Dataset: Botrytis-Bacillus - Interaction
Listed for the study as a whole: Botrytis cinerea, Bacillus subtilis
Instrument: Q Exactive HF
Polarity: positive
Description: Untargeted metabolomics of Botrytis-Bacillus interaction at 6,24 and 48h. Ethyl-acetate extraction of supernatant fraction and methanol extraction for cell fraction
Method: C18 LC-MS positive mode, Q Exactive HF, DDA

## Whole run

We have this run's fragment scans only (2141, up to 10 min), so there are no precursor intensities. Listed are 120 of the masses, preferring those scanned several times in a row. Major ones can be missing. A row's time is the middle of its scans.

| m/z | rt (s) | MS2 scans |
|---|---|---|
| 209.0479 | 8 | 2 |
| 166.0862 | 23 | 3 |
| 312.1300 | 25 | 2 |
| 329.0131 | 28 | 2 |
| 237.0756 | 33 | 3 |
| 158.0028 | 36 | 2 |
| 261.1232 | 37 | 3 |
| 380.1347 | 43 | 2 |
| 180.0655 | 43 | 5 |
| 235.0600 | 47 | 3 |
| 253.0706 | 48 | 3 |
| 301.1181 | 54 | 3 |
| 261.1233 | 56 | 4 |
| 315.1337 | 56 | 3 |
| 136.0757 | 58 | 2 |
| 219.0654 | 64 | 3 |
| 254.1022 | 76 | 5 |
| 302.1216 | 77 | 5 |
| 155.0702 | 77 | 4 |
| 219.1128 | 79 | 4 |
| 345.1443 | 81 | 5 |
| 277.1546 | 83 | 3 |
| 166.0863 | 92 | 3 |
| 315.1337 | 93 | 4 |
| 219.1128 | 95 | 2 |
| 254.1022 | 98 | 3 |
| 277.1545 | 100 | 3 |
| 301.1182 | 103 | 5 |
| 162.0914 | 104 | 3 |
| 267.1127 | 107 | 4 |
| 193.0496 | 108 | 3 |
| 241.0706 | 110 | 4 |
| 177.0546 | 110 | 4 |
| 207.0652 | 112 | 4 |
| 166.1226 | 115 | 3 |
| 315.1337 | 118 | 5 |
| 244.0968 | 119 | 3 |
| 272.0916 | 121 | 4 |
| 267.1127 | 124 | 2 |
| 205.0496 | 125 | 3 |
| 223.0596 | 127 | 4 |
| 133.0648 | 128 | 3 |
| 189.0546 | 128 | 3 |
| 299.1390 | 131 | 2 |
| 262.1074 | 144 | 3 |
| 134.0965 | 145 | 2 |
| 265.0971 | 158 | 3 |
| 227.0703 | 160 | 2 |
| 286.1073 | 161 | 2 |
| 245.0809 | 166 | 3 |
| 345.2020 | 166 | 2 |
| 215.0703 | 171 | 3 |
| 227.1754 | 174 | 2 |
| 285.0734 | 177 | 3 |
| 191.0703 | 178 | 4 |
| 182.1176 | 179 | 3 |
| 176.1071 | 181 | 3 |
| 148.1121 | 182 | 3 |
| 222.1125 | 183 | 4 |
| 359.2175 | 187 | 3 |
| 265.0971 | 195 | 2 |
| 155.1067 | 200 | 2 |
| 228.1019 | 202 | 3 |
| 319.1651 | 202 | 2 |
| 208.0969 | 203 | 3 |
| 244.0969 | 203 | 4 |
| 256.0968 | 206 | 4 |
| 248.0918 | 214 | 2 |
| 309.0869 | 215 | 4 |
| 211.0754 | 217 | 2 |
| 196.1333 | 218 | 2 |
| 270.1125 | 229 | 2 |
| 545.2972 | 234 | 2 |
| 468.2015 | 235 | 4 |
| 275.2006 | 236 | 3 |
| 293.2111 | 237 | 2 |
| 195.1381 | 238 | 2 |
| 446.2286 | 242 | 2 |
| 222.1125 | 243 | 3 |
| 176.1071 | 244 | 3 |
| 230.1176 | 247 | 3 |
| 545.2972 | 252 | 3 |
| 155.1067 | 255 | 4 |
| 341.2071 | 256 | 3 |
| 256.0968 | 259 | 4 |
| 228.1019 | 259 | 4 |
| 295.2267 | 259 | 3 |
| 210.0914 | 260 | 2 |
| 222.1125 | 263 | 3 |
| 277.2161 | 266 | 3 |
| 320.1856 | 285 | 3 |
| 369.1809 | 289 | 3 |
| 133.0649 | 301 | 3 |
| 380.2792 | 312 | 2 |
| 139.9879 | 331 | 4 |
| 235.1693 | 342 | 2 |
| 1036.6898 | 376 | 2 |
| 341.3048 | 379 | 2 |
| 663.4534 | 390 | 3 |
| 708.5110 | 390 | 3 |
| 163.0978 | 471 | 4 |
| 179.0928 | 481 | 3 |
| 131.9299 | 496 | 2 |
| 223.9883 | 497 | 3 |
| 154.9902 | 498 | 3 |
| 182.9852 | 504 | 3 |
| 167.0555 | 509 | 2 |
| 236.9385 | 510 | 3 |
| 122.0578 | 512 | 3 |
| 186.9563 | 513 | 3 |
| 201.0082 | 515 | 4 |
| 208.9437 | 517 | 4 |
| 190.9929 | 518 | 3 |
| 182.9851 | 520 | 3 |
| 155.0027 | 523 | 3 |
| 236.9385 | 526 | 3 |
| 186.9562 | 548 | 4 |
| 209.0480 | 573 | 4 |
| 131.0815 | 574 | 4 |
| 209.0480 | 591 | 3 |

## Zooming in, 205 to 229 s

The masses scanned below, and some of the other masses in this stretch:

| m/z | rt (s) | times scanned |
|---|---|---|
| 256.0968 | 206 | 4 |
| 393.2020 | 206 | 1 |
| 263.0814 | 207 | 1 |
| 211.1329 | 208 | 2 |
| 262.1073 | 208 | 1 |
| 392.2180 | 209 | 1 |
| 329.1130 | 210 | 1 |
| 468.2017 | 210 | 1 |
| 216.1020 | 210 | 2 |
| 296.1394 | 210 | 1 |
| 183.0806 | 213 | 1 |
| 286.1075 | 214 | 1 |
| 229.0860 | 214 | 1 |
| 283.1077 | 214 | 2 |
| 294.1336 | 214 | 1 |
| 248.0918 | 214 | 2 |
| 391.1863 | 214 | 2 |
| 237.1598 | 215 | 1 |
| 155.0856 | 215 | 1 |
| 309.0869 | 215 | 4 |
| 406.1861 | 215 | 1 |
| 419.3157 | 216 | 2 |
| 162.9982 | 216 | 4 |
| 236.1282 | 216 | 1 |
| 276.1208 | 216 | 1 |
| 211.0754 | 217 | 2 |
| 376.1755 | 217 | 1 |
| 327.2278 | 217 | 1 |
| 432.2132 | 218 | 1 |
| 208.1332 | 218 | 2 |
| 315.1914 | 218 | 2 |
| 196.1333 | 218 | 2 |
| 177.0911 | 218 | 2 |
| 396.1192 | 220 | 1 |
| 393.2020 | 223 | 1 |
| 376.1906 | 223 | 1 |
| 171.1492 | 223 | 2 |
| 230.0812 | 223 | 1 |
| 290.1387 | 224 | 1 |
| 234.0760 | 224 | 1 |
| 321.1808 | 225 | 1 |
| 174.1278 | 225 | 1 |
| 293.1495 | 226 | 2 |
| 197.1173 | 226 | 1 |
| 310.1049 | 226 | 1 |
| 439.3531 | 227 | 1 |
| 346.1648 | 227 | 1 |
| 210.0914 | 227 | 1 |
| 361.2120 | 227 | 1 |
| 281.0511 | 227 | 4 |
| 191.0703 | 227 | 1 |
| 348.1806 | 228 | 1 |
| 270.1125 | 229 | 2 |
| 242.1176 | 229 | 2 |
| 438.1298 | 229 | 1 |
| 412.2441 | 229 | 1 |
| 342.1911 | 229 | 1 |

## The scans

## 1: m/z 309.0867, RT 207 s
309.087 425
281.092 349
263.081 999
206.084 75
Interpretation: Likely Flazin, O=C(O)c1cc2c([nH]c3ccccc32)c(-c2ccc(CO)o2)n1 (C17H12N2O4, [M+H]+). Estimated probability 0.76.
Ranked candidates for C17H12N2O4 [M+H]+:
  Flazin, O=C(O)c1cc2c([nH]c3ccccc32)c(-c2ccc(CO)o2)n1: 0.76
  other: 0.24
Assigned peaks:
  309.087 C17H13N2O4+ precursor
  281.092 C16H13N2O3+ (loss of CO)
  263.081 C16H11N2O2+ (loss of CH2O2)

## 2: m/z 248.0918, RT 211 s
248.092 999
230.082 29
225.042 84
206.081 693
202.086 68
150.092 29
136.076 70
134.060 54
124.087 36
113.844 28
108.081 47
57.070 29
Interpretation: The ion is C13H14NO4+. Estimated probability 1.00.
Assigned peaks:
  248.092 C13H14NO4+ precursor
  230.082 C13H12NO3+ (loss of H2O)
  206.081 C11H12NO3+ (loss of C2H2O)
  150.092 C9H12NO+ (loss of C4H2O3)
  136.076 C8H10NO+ (loss of C5H4O3)
  134.060 C8H8NO+ (loss of C5H6O3)
  108.081 C7H10N+ (loss of C6H4O4)
  57.070 C4H9+ (loss of C9H5NO4)

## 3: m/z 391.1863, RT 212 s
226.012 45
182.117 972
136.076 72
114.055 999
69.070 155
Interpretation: Best ion formula, uncertain: C20H27N2O6+. Estimated probability 0.82. Class: Carboxylic acids and derivatives.
Assigned peaks:
  182.117 C10H16NO2+
  136.076 C8H10NO+
  114.055 C5H8NO2+
  69.070 C5H9+

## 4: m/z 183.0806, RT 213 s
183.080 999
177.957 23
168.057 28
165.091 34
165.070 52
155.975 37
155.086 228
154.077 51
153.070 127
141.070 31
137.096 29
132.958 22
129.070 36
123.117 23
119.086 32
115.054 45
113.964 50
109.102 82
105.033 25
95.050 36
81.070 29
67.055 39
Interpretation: The ion is C13H11O+. Estimated probability 1.00.
Assigned peaks:
  183.080 C13H11O+ precursor
  168.057 C12H8O+•
  165.070 C13H9+ (loss of H2O)
  155.086 C12H11+ (loss of CO)
  154.077 C12H10+•
  153.070 C12H9+ (loss of CH2O)
  141.070 C11H9+ (loss of C2H2O)
  129.070 C10H9+ (loss of C3H2O)
  115.054 C9H7+ (loss of C4H4O)
  105.033 C7H5O+ (loss of C6H6)
  95.050 C6H7O+ (loss of C7H4)
  67.055 C5H7+ (loss of C8H4O)

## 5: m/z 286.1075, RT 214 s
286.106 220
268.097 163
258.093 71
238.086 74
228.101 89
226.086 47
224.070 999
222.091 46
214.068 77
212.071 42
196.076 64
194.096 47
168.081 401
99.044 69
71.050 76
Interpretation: C16H16NO4+; most likely C16H15NO4 as [M+H]+. No structure assigned. Estimated probability 0.72.
Assigned peaks:
  286.106 C16H16NO4+ precursor
  268.097 C16H14NO3+ (loss of H2O)
  238.086 C15H12NO2+ (loss of CH4O2)
  226.086 C14H12NO2+ (loss of C2H4O2)
  224.070 C14H10NO2+ (loss of C2H6O2)
  222.091 C15H12NO+ (loss of CH2O2 + H2O)
  212.071 C13H10NO2+ (loss of C3H6O2)
  196.076 C13H10NO+ (loss of C3H6O3)
  194.096 C14H12N+ (loss of C2H4O4)
  168.081 C12H10N+ (loss of C4H6O4)
  99.044 C5H7O2+ (loss of C11H9NO2)
  71.050 C4H7O+

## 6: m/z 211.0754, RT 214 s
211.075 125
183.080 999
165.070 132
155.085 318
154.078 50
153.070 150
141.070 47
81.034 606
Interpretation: The ion is C14H11O2+. Estimated probability 1.00.
Assigned peaks:
  211.075 C14H11O2+ precursor
  183.080 C13H11O+ (loss of CO)
  165.070 C13H9+ (loss of CH2O2)
  155.085 C12H11+ (loss of C2O2)
  153.070 C12H9+ (loss of C2H2O2)
  141.070 C11H9+ (loss of C3H2O2)
  81.034 C5H5O+ (loss of C9H6O)

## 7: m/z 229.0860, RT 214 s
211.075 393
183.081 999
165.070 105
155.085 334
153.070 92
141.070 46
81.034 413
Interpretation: C14H13O3+; most likely C14H12O3 as [M+H]+. No structure assigned. Estimated probability 0.89.
Assigned peaks:
  211.075 C14H11O2+ (loss of H2O)
  183.081 C13H11O+ (loss of CH2O2)
  165.070 C13H9+ (loss of CH2O2 + H2O)
  155.085 C12H11+ (loss of C2H2O3)
  153.070 C12H9+ (loss of C2H4O3)
  141.070 C11H9+ (loss of C3H4O3)
  81.034 C5H5O+ (loss of C9H8O2)

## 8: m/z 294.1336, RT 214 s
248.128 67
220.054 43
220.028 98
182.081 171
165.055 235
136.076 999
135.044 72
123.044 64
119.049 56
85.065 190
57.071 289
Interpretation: C15H20NO5+; most likely C15H19NO5 as [M+H]+. No structure assigned. Estimated probability 0.99. Class: Carboxylic acids and derivatives.
Assigned peaks:
  248.128 C14H18NO3+ (loss of CH2O2)
  182.081 C9H12NO3+ (loss of C6H8O2)
  165.055 C9H9O3+ (loss of C6H11NO2)
  136.076 C8H10NO+ (loss of C7H10O4)
  135.044 C8H7O2+ (loss of C7H13NO3)
  123.044 C7H7O2+ (loss of C8H13NO3)
  119.049 C8H7O+ (loss of C7H13NO4)
  85.065 C5H9O+
  57.071 C4H9+

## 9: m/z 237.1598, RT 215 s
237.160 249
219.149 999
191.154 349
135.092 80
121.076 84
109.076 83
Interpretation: C13H21N2O2+; most likely C13H20N2O2 as [M+H]+. No structure assigned. Estimated probability 0.94.
Assigned peaks:
  237.160 C13H21N2O2+ precursor
  219.149 C13H19N2O+ (loss of H2O)
  191.154 C12H19N2+ (loss of CH2O2)
  135.092 C8H11N2+ (loss of C5H10O2)
  121.076 C7H9N2+ (loss of C6H12O2)
  109.076 C6H9N2+ (loss of C7H12O2)

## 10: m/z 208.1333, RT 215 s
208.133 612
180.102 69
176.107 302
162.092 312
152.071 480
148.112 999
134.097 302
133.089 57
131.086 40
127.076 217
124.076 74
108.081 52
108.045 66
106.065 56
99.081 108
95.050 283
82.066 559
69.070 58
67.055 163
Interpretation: The ion is C12H18NO2+. Estimated probability 0.99.
Assigned peaks:
  208.133 C12H18NO2+ precursor
  180.102 C10H14NO2+ (loss of C2H4)
  176.107 C11H14NO+ (loss of CH4O)
  162.092 C10H12NO+ (loss of C2H6O)
  152.071 C8H10NO2+ (loss of C4H8)
  148.112 C10H14N+ (loss of C2H4O2)
  134.097 C9H12N+ (loss of C3H6O2)
  131.086 C10H11+ (loss of C2H7NO2)
  127.076 C7H11O2+ (loss of C5H7N)
  124.076 C7H10NO+ (loss of C5H8O)
  108.081 C7H10N+ (loss of C5H8O2)
  108.045 C6H6NO+ (loss of C6H12O)
  106.065 C7H8N+ (loss of C5H10O2)
  99.081 C6H11O+ (loss of C6H7NO)
  95.050 C6H7O+ (loss of C6H11NO)
  82.066 C5H8N+ (loss of C7H10O2)
  69.070 C5H9+ (loss of C7H9NO2)
  67.055 C5H7+ (loss of C7H11NO2)

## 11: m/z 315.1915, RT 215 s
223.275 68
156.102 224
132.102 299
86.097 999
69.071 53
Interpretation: C15H27N2O5+; most likely C15H26N2O5 as [M+H]+. No structure assigned. Estimated probability 0.98. Class: Carboxylic acids and derivatives.
Assigned peaks:
  156.102 C8H14NO2+ (loss of C7H13NO3)
  132.102 C6H14NO2+ (loss of C9H13NO3)
  86.097 C5H12N+
  69.071 C5H9+

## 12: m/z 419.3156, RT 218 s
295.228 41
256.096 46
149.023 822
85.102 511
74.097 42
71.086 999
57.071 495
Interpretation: C26H43O4+; most likely C26H42O4 as [M+H]+. No structure assigned. Estimated probability 0.97. Class: Benzene and substituted derivatives.
Assigned peaks:
  149.023 C8H5O3+
  85.102 C6H13+
  71.086 C5H11+
  57.071 C4H9+

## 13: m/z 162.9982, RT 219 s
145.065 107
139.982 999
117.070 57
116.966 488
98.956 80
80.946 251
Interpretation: Likely inorganic or metal-containing ion. Estimated probability 0.80.

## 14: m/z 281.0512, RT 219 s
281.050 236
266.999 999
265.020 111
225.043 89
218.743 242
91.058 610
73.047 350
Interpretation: Likely siloxane background ion. Estimated probability 0.95.

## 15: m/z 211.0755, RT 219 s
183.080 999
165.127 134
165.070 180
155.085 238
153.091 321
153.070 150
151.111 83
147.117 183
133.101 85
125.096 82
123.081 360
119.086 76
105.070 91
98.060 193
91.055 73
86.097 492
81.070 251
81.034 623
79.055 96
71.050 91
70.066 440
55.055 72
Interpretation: Elutes with scan 7, and the two masses fit one molecule, C14H12O3, as [M+H]+ there and [M+H-H2O]+ here. From this scan alone: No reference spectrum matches. No confident formula. Neutral losses: CO to 183.080, CH2O2 to 165.070. Small ions: 155.085 C12H11+, 105.070 C8H9+, 91.055 C7H7+, 86.097 C5H12N+, 79.055 C6H7+, 71.050 C4H7O+, 70.066 C4H8N+.

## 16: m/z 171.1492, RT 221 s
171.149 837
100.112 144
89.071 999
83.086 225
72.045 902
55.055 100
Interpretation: C9H19N2O+; most likely C9H18N2O as [M+H]+. No structure assigned. Estimated probability 0.90.
Ranked candidates for C9H18N2O [M+H]+:
  3-Cyclohexyl-1,1-dimethylurea, CN(C)C(=O)NC1CCCCC1: 0.28
  other: 0.72
Assigned peaks:
  171.149 C9H19N2O+ precursor
  100.112 C6H14N+ (loss of C3H5NO)
  89.071 C3H9N2O+ (loss of C6H10)
  83.086 C6H11+ (loss of C3H8N2O)
  72.045 C3H6NO+ (loss of C6H13N)
  55.055 C4H7+ (loss of C5H12N2O)

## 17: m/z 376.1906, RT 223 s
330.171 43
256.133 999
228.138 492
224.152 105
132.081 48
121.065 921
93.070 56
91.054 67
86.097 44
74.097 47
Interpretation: Best ion formula, uncertain: C24H26NO3+. Estimated probability 0.77.
Assigned peaks:
  256.133 C16H18NO2+ (loss of C8H8O)
  228.138 C15H18NO+ (loss of C9H8O2)
  132.081 C9H10N+
  121.065 C8H9O+
  93.070 C7H9+
  91.054 C7H7+
  86.097 C5H12N+
  74.097 C4H12N+

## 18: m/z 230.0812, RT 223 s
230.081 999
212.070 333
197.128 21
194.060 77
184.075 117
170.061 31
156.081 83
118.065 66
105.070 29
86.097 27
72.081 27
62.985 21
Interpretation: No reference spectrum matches. No confident formula. Neutral losses: H2O to 212.070, 2 H2O to 194.060, C2H2O3 to 156.081. Small ions: 156.081 C11H10N+, 118.065 C8H8N+, 105.070 C8H9+, 86.097 C5H12N+, 72.081 C4H10N+.

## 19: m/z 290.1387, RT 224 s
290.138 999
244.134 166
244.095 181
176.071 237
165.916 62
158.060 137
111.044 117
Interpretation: C16H20NO4+; most likely C16H19NO4 as [M+H]+. No structure assigned. Estimated probability 0.86.
Assigned peaks:
  290.138 C16H20NO4+ precursor
  244.134 C15H18NO2+ (loss of CH2O2)
  176.071 C10H10NO2+ (loss of C6H10O2)
  158.060 C10H8NO+ (loss of C6H12O3)
  111.044 C6H7O2+ (loss of C10H13NO2)

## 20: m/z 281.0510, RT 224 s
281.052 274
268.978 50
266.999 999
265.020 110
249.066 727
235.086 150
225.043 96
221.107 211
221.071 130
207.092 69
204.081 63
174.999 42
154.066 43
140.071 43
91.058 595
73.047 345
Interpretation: Likely siloxane background ion. Estimated probability 0.95.

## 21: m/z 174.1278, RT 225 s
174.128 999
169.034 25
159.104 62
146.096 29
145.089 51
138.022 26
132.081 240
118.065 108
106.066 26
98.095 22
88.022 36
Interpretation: Tentatively 2,2,4-Trimethyl-1,2-dihydroquinoline, CC1=CC(C)(C)Nc2ccccc21 (C12H15N, [M+H]+). Estimated probability 0.65. Class: Quinolines and derivatives.
Ranked candidates for C12H15N [M+H]+:
  2,2,4-Trimethyl-1,2-dihydroquinoline, CC1=CC(C)(C)Nc2ccccc21: 0.65
  other: 0.35
Assigned peaks:
  174.128 C12H16N+ precursor
  159.104 C11H13N+•
  146.096 C10H12N+ (loss of C2H4)
  145.089 C10H11N+•
  132.081 C9H10N+ (loss of C3H6)
  118.065 C8H8N+ (loss of C4H8)
  106.066 C7H8N+ (loss of C5H8)

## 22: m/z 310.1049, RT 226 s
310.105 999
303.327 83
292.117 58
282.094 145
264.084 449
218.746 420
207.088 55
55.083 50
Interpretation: The ion is C16H17NNaO4+. Another ion of the same compound would help confirm this. Some main peaks are unassigned, so the spectrum may be mixed.

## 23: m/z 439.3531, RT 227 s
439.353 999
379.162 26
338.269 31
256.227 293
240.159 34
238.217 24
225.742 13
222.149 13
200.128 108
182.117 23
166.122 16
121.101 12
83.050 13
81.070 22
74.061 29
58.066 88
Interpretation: Tentatively CC1(C)CC2(CC(C)(C)N1)OC1(CCCCCCCCCCC1)N(CC(O)CO)C2=O (C25H46N2O4, [M+H]+). Estimated probability 0.62. Class: Azaspirodecane derivatives.
Ranked candidates for C25H46N2O4 [M+H]+:
  CC1(C)CC2(CC(C)(C)N1)OC1(CCCCCCCCCCC1)N(CC(O)CO)C2=O: 0.62
  other: 0.38
Assigned peaks:
  439.353 C25H47N2O4+ precursor
  338.269 C20H36NO3+ (loss of C5H11NO)
  256.227 C15H30NO2+ (loss of C10H17NO2)
  238.217 C15H28NO+
  222.149 C13H20NO2+
  200.128 C10H18NO3+
  182.117 C10H16NO2+
  166.122 C10H16NO+
  121.101 C9H13+
  83.050 C5H7O+
  81.070 C6H9+
  74.061 C3H8NO+
  58.066 C3H8N+

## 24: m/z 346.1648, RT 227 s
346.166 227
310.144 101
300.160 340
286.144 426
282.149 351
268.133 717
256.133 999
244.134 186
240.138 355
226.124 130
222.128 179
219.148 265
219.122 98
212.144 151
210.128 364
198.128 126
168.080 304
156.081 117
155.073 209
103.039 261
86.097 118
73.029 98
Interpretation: C19H24NO5+; most likely C19H23NO5 as [M+H]+. No structure assigned. Estimated probability 0.89.
Assigned peaks:
  346.166 C19H24NO5+ precursor
  310.144 C19H20NO3+ (loss of 2 H2O)
  300.160 C18H22NO3+ (loss of CH2O2)
  286.144 C17H20NO3+ (loss of C2H4O2)
  282.149 C18H20NO2+ (loss of CH2O2 + H2O)
  268.133 C17H18NO2+ (loss of C2H6O3)
  256.133 C16H18NO2+ (loss of C3H6O3)
  244.134 C15H18NO2+ (loss of C4H6O3)
  226.124 C15H16NO+ (loss of C4H8O4)
  222.128 C16H16N+ (loss of C3H8O5)
  212.144 C15H18N+ (loss of C4H6O5)
  210.128 C15H16N+ (loss of C4H8O5)
  198.128 C14H16N+ (loss of C5H8O5)
  168.080 C12H10N+ (loss of C7H14O5)
  156.081 C11H10N+ (loss of C8H14O5)
  155.073 C11H9N+•
  103.039 C4H7O3+
  86.097 C5H12N+
  73.029 C3H5O2+

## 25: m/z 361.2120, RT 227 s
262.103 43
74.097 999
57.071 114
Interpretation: Best ion formula, uncertain: C20H29N2O4+. Estimated probability 0.83.
Assigned peaks:
  74.097 C4H12N+
  57.071 C4H9+

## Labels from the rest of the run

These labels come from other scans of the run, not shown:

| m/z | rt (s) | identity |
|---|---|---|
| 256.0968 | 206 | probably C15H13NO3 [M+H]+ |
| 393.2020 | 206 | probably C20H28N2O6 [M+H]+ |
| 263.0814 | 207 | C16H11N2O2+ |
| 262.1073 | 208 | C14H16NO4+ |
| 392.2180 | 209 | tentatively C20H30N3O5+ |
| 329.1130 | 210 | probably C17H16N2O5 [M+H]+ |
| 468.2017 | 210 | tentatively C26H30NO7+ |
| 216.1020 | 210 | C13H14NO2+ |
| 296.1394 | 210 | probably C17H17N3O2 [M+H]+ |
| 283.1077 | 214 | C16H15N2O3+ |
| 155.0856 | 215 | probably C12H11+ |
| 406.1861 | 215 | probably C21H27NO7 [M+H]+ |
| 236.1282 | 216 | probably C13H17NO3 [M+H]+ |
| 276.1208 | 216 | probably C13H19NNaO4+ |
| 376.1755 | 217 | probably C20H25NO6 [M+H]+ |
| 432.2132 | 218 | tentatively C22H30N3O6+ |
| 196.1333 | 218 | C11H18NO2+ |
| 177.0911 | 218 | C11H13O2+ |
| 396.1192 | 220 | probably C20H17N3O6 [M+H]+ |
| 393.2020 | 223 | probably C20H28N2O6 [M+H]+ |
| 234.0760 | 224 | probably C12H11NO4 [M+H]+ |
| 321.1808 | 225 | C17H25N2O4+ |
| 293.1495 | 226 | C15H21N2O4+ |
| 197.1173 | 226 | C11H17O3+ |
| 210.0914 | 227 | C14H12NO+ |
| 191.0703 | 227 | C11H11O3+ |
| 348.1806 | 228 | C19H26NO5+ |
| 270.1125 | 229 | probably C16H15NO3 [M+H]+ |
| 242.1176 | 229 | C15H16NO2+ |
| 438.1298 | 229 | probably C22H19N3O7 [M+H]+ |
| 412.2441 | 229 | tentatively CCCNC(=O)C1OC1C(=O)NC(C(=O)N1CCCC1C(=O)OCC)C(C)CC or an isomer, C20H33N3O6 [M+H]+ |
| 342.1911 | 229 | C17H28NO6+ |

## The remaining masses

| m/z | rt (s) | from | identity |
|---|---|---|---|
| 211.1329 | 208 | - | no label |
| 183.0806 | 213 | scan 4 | C13H11O+ |
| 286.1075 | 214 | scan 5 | probably C16H15NO4 [M+H]+ |
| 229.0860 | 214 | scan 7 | probably C14H12O3 [M+H]+ |
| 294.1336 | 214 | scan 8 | probably C15H19NO5 [M+H]+ |
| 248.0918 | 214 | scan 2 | C13H14NO4+ |
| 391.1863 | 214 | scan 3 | tentatively C20H27N2O6+ |
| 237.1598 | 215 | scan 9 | probably C13H20N2O2 [M+H]+ |
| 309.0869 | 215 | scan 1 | likely Flazin, C17H12N2O4 [M+H]+ |
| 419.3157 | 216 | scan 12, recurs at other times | probably C26H42O4 [M+H]+ (perhaps background, or a peak's tail) |
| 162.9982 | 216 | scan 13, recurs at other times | probably an inorganic or metal-containing ion (perhaps background, or a peak's tail) |
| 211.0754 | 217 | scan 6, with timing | probably [M+H-H2O]+ of the molecule that gives 229.0860 (C14H12O3) |
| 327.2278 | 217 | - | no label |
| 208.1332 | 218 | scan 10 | C12H18NO2+ |
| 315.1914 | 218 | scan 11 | probably C15H26N2O5 [M+H]+ |
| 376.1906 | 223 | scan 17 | tentatively C24H26NO3+ |
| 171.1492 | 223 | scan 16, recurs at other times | probably C9H18N2O [M+H]+ (perhaps background, or a peak's tail) |
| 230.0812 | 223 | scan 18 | no label |
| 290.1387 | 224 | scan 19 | probably C16H19NO4 [M+H]+ |
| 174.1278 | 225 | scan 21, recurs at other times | tentatively 2,2,4-Trimethyl-1,2-dihydroquinoline, C12H15N [M+H]+, usually a lab contaminant (perhaps background, or a peak's tail) |
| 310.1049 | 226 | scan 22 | probably C16H17NNaO4+ (the spectrum may be mixed) |
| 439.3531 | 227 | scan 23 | tentatively CC1(C)CC2(CC(C)(C)N1)OC1(CCCCCCCCCCC1)N(CC(O)CO)C2=O, C25H46N2O4 [M+H]+, usually a lab contaminant |
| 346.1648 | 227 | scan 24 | probably C19H23NO5 [M+H]+ |
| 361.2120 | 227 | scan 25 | tentatively C20H29N2O4+ |
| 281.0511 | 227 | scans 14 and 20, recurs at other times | probably a siloxane background ion (perhaps background, or a peak's tail) |

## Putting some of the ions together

- At 214 s, 2 masses probably come from one molecule, C14H12O3: 229.0860 [M+H]+ and 211.0754 [M+H-H2O]+.